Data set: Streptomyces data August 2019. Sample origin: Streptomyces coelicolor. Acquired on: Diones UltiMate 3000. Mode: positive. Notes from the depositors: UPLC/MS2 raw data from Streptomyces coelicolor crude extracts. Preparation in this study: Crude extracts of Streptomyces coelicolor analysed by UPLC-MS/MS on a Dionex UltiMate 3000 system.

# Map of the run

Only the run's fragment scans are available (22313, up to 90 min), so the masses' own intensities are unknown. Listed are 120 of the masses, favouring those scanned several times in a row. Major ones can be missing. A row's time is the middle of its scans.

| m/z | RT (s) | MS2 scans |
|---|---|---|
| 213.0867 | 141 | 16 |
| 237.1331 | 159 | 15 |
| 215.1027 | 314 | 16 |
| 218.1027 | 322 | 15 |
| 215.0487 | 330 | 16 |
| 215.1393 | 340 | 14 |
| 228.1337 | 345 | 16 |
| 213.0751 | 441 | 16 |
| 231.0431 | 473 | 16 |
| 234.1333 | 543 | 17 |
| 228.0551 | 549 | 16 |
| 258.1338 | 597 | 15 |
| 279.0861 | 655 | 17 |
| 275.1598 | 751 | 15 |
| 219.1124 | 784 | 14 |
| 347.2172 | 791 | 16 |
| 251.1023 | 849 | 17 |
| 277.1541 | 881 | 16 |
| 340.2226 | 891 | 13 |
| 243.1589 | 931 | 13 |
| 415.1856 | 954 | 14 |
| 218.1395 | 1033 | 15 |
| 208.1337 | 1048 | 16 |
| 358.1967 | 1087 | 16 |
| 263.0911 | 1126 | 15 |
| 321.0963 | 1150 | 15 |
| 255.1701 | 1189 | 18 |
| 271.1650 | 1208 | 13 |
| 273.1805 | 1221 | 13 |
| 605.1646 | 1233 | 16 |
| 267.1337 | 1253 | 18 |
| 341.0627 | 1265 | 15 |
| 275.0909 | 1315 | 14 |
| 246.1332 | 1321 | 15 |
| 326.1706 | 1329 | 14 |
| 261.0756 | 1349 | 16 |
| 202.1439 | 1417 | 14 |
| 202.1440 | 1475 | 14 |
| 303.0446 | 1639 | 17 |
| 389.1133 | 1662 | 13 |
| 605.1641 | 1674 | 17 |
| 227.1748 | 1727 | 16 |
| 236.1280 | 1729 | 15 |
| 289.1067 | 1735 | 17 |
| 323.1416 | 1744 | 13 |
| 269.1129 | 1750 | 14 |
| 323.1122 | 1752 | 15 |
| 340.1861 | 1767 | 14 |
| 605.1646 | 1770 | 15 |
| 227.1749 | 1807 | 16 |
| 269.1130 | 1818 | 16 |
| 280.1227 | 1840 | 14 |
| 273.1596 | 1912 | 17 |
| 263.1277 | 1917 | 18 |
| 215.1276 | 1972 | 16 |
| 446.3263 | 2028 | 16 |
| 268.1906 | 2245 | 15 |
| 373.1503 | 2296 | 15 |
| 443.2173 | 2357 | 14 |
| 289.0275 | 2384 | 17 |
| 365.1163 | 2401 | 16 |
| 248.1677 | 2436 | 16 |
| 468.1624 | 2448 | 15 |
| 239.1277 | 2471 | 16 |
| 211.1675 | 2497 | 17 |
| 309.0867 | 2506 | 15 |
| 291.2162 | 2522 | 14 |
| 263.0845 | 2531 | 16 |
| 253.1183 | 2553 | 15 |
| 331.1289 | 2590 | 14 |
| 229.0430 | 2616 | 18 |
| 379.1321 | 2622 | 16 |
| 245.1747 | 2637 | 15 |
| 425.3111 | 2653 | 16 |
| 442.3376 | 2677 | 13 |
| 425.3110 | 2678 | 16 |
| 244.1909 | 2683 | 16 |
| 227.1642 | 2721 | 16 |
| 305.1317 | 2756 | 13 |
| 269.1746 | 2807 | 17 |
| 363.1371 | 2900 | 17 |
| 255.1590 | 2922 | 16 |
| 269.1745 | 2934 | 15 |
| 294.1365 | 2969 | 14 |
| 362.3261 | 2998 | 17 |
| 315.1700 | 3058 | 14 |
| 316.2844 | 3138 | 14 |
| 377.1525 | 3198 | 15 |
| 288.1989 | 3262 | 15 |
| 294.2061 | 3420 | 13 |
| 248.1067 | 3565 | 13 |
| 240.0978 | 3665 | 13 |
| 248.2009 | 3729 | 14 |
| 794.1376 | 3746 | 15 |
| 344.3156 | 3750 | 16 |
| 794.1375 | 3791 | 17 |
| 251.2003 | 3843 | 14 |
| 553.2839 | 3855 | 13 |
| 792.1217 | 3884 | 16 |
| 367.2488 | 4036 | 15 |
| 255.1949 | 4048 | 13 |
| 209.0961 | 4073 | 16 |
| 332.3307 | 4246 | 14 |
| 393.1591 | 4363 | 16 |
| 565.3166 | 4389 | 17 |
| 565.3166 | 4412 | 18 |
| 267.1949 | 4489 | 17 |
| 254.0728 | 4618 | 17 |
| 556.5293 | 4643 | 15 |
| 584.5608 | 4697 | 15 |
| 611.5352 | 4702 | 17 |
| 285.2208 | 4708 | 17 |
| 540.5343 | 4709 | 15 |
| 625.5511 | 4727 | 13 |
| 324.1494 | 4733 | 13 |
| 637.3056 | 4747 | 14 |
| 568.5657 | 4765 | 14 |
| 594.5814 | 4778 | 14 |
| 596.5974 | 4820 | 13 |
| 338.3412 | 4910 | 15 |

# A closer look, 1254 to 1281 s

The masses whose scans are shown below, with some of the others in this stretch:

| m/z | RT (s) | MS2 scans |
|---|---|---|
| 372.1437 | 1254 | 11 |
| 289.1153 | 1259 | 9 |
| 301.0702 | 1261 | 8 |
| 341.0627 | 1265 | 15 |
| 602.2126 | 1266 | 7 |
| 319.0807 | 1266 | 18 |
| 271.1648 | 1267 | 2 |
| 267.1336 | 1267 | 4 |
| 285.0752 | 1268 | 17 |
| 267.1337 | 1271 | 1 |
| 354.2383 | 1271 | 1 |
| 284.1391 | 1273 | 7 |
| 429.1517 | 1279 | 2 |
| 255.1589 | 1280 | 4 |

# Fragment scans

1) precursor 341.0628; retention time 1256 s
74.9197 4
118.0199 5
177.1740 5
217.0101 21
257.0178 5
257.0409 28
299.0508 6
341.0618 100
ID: Likely formula C16H14O7 ([M+Na]+, ion C16H14NaO7+). Confidence 0.93.
Possible structures for C16H14O7 [M+Na]+ (probability): SEK-4b, Cc1cc(O)cc2c1C(=O)CC(O)(Cc1cc(O)cc(=O)o1)O2, p=10% | something else, p=90%
Assigned peaks: 341.0618: precursor | 299.0508: C14H12NaO6+ loss of C2H2O | 257.0409: C12H10NaO5+ loss of C4H4O2 | 217.0101: C9H6NaO5+ loss of C7H8O2

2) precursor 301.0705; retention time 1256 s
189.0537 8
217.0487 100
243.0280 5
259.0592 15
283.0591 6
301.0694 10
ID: Composition C16H13O6+; not identified further. Confidence 1.00.
Assigned peaks: 301.0694: precursor | 283.0591: C16H11O5+ loss of H2O | 259.0592: C14H11O5+ loss of C2H2O | 243.0280: C13H7O5+ loss of C3H6O | 217.0487: C12H9O4+ loss of C4H4O2 | 189.0537: C11H9O3+ loss of C5H4O3

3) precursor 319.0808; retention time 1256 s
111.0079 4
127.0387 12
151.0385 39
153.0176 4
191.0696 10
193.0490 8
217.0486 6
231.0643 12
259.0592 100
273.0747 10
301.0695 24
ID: Putatively Octoketide 4b (C16H14O7, [M+H]+): Cc1cc(O)cc2c1C(=O)CC(O)(Cc1cc(=O)cc(O)o1)O2 A positional isomer or stereoisomer could give the same spectrum. (Organoheterocyclic compounds / Benzopyrans).
Assigned peaks: 301.0695: C16H13O6+ loss of H2O | 259.0592: C14H11O5+ loss of C2H4O2 | 217.0486: C12H9O4+ loss of C4H6O3 | 193.0490: C10H9O4+ (*C1(O)CC(=O)c2c(C)cc(O)cc2O1) | 191.0696: C11H11O3+ loss of C5H4O4 | 153.0176: C7H5O4+ loss of C9H10O3 | 151.0385: C8H7O3+ loss of C8H8O4 | 127.0387: C6H7O3+ (*Cc1cc(=O)cc(O)o1) | 111.0079: C5H3O3+ (*c1cc(=O)cc(O)o1)

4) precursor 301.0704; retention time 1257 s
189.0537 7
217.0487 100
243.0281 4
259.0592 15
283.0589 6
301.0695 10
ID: Composition C16H13O6+; not identified further. Confidence 1.00.
Assigned peaks: 301.0695: precursor | 283.0589: C16H11O5+ loss of H2O | 259.0592: C14H11O5+ loss of C2H2O | 243.0281: C13H7O5+ loss of C3H6O | 217.0487: C12H9O4+ loss of C4H4O2 | 189.0537: C11H9O3+ loss of C5H4O3

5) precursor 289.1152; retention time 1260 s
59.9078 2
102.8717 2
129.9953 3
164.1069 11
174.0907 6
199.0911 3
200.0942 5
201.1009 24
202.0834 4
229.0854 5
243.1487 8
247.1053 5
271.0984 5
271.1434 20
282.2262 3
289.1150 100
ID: Ion formula probably C13H18N2NaO4+. Confidence 0.65.
Assigned peaks: 289.1150: precursor | 247.1053: C11H16N2NaO3+ loss of C2H2O | 202.0834: C10H13NNaO2+ loss of C3H5NO2 | 201.1009: C12H13N2O+ | 200.0942: C12H12N2O+• | 174.0907: C11H12NO+ loss of C2H6NNaO3 | 164.1069: C10H14NO+ loss of C3H4NNaO3

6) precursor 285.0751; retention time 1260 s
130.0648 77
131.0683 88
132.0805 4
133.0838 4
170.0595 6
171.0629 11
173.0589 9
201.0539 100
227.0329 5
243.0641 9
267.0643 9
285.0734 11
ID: Ion formula probably C16H13O5+. This scan alone may not settle the call. Much of the strong signal is not assigned to this ion.

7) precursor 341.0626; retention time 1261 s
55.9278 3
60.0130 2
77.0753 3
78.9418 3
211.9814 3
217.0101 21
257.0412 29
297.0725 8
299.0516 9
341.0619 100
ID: [M+Na]+ of C16H14O7; best candidate, uncertain: SEK-4b, Cc1cc(O)cc2c1C(=O)CC(O)(Cc1cc(O)cc(=O)o1)O2. Confidence 0.64.
Possible structures for C16H14O7 [M+Na]+ (probability): SEK-4b, Cc1cc(O)cc2c1C(=O)CC(O)(Cc1cc(O)cc(=O)o1)O2, p=64% | something else, p=36%
Assigned peaks: 341.0619: precursor | 299.0516: C14H12NaO6+ loss of C2H2O | 297.0725: C15H14NaO5+ loss of CO2 | 257.0412: C12H10NaO5+ loss of C4H4O2 | 217.0101: C9H6NaO5+ loss of C7H8O2

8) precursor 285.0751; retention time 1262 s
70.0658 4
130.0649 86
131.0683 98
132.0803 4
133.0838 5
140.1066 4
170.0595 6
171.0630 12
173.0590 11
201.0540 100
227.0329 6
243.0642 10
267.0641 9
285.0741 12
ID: Likely formula C16H12O5 ([M+H]+, ion C16H13O5+). Much of the strong signal is not assigned to this ion.

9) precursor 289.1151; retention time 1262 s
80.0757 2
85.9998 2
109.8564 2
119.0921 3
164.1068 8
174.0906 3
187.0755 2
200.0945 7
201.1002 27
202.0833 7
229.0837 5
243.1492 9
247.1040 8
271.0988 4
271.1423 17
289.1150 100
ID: Ion formula probably C13H18N2NaO4+. Confidence 0.65.
Assigned peaks: 289.1150: precursor | 247.1040: C11H16N2NaO3+ loss of C2H2O | 229.0837: C12H14NaO3+ loss of CH4N2O | 202.0833: C10H13NNaO2+ loss of C3H5NO2 | 201.1002: C10H14N2NaO+ loss of C3H4O3 | 200.0945: C12H12N2O+• | 187.0755: C12H11O2+ | 174.0906: C11H12NO+ loss of C2H6NNaO3 | 164.1068: C10H14NO+ loss of C3H4NNaO3 | 85.9998: C4HNNa+

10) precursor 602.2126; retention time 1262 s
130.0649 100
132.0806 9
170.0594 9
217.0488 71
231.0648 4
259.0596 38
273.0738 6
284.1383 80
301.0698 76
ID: By mass alone: 132.0806 C9H10N+, 130.0649 C9H8N+. Often a marker: 130.0649 (indole methylene); isomers are possible. Formula: undetermined. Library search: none.

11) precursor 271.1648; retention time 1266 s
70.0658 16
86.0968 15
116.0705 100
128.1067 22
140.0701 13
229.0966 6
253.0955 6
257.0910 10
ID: Likely formula C13H22N2O4 ([M+H]+, ion C13H23N2O4+). Confidence 0.97.
Possible structures for C13H22N2O4 [M+H]+ (probability): CC(=O)NC(CC(C)C)C(=O)N1CCCC1C(=O)O, p=10% | CCC(C)C(NC(C)=O)C(=O)N1CCCC1C(=O)O (in silico), p=7% | something else, p=83%
Assigned peaks: 140.0701: C7H10NO2+ loss of C6H13NO2 | 128.1067: C7H14NO+ loss of C6H9NO3 | 116.0705: C5H10NO2+ loss of C8H13NO2 | 86.0968: C5H12N+ loss of C8H11NO4 | 70.0658: C4H8N+

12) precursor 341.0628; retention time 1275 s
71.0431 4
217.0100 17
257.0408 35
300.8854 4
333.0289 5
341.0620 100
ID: Composition C16H14NaO7+; not identified further. Confidence 0.93.
Assigned peaks: 341.0620: precursor | 257.0408: C12H10NaO5+ loss of C4H4O2 | 217.0100: C9H6NaO5+ loss of C7H8O2

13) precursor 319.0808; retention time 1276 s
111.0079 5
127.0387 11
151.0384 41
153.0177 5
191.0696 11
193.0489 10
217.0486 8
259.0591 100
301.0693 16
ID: Putatively Octoketide 4b (C16H14O7, [M+H]+): Cc1cc(O)cc2c1C(=O)CC(O)(Cc1cc(=O)cc(O)o1)O2. Compound class: Benzopyrans.
Assigned peaks: 301.0693: C16H13O6+ loss of H2O | 259.0591: C14H11O5+ loss of C2H4O2 | 217.0486: C12H9O4+ loss of C4H6O3 | 193.0489: C10H9O4+ (*C1(O)CC(=O)c2c(C)cc(O)cc2O1) | 191.0696: C11H11O3+ loss of C5H4O4 | 153.0177: C7H5O4+ loss of C9H10O3 | 151.0384: C8H7O3+ loss of C8H8O4 | 127.0387: C6H7O3+ (*Cc1cc(=O)cc(O)o1) | 111.0079: C5H3O3+ (*c1cc(=O)cc(O)o1)

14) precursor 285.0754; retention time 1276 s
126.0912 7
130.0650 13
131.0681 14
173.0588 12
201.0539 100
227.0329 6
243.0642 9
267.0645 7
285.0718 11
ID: Likely formula C16H12O5 ([M+H]+, ion C16H13O5+). Confidence 0.95.
Possible structures for C16H12O5 [M+H]+ (probability): 5-[(4-hydroxy-6-oxopyran-2-yl)methyl]-2-methylchromen-4-one, Cc1cc(=O)c2c(Cc3cc(O)cc(=O)o3)cccc2o1, p=36% | Dehydromutactin, Cc1cc(O)c2c(O)cccc2c1-c1cc(O)cc(=O)o1, p=12% | something else, p=52%
Assigned peaks: 285.0718: precursor | 267.0645: C16H11O4+ loss of H2O | 243.0642: C14H11O4+ loss of C2H2O | 227.0329: C13H7O4+ loss of C3H6O | 201.0539: C12H9O3+ loss of C4H4O2 | 173.0588: C11H9O2+ loss of C5H4O3

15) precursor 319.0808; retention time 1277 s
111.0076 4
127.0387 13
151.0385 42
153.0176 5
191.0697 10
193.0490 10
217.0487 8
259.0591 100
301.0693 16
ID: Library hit: Octoketide 4b; C16H14O7; [M+H]+; Cc1cc(O)cc2c1C(=O)CC(O)(Cc1cc(=O)cc(O)o1)O2. A positional isomer or stereoisomer could give the same spectrum.
Assigned peaks: 301.0693: C16H13O6+ loss of H2O | 259.0591: C14H11O5+ loss of C2H4O2 | 217.0487: C12H9O4+ loss of C4H6O3 | 193.0490: C10H9O4+ (*C1(O)CC(=O)c2c(C)cc(O)cc2O1) | 191.0697: C11H11O3+ loss of C5H4O4 | 153.0176: C7H5O4+ loss of C9H10O3 | 151.0385: C8H7O3+ loss of C8H8O4 | 127.0387: C6H7O3+ (*Cc1cc(=O)cc(O)o1) | 111.0076: C5H3O3+ (*c1cc(=O)cc(O)o1)

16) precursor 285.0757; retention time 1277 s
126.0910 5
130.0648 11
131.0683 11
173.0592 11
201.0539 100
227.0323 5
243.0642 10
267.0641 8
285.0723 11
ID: Likely formula C16H12O5 ([M+H]+, ion C16H13O5+). Confidence 0.95.
Possible structures for C16H12O5 [M+H]+ (probability): 5-[(4-hydroxy-6-oxopyran-2-yl)methyl]-2-methylchromen-4-one, Cc1cc(=O)c2c(Cc3cc(O)cc(=O)o3)cccc2o1, p=36% | Dehydromutactin, Cc1cc(O)c2c(O)cccc2c1-c1cc(O)cc(=O)o1, p=12% | something else, p=52%
Assigned peaks: 285.0723: precursor | 267.0641: C16H11O4+ loss of H2O | 243.0642: C14H11O4+ loss of C2H2O | 227.0323: C13H7O4+ loss of C3H6O | 201.0539: C12H9O3+ loss of C4H4O2 | 173.0592: C11H9O2+ loss of C5H4O3

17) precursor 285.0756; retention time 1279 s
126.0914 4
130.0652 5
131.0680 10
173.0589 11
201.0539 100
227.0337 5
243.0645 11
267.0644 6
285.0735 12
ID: Likely formula C16H12O5 ([M+H]+, ion C16H13O5+). Confidence 0.96.
Possible structures for C16H12O5 [M+H]+ (probability): 5-[(4-hydroxy-6-oxopyran-2-yl)methyl]-2-methylchromen-4-one, Cc1cc(=O)c2c(Cc3cc(O)cc(=O)o3)cccc2o1, p=36% | Dehydromutactin, Cc1cc(O)c2c(O)cccc2c1-c1cc(O)cc(=O)o1, p=12% | something else, p=52%
Assigned peaks: 285.0735: precursor | 267.0644: C16H11O4+ loss of H2O | 243.0645: C14H11O4+ loss of C2H2O | 227.0337: C13H7O4+ loss of C3H6O | 201.0539: C12H9O3+ loss of C4H4O2 | 173.0589: C11H9O2+ loss of C5H4O3

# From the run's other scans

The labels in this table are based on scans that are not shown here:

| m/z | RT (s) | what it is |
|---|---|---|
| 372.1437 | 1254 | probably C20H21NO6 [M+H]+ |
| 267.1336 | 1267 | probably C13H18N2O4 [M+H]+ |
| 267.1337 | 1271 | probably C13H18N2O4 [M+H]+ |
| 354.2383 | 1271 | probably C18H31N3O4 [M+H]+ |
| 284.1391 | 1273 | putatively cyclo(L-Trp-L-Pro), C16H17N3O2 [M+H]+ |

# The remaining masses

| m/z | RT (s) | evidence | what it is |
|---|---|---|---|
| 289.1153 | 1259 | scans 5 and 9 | tentatively C13H18N2NaO4+ |
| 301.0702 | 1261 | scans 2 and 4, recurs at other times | C16H13O6+ (perhaps background, or a peak's tail) |
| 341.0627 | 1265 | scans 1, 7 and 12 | tentatively SEK-4b, C16H14O7 [M+Na]+ |
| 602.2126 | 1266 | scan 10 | unlabelled |
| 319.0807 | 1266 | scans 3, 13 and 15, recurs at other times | putatively Octoketide 4b, C16H14O7 [M+H]+ (perhaps background, or a peak's tail) |
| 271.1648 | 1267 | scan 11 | probably C13H22N2O4 [M+H]+ |
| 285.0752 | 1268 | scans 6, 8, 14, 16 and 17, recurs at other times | probably C16H12O5 [M+H]+ (the spectrum may be mixed) (perhaps background, or a peak's tail) |
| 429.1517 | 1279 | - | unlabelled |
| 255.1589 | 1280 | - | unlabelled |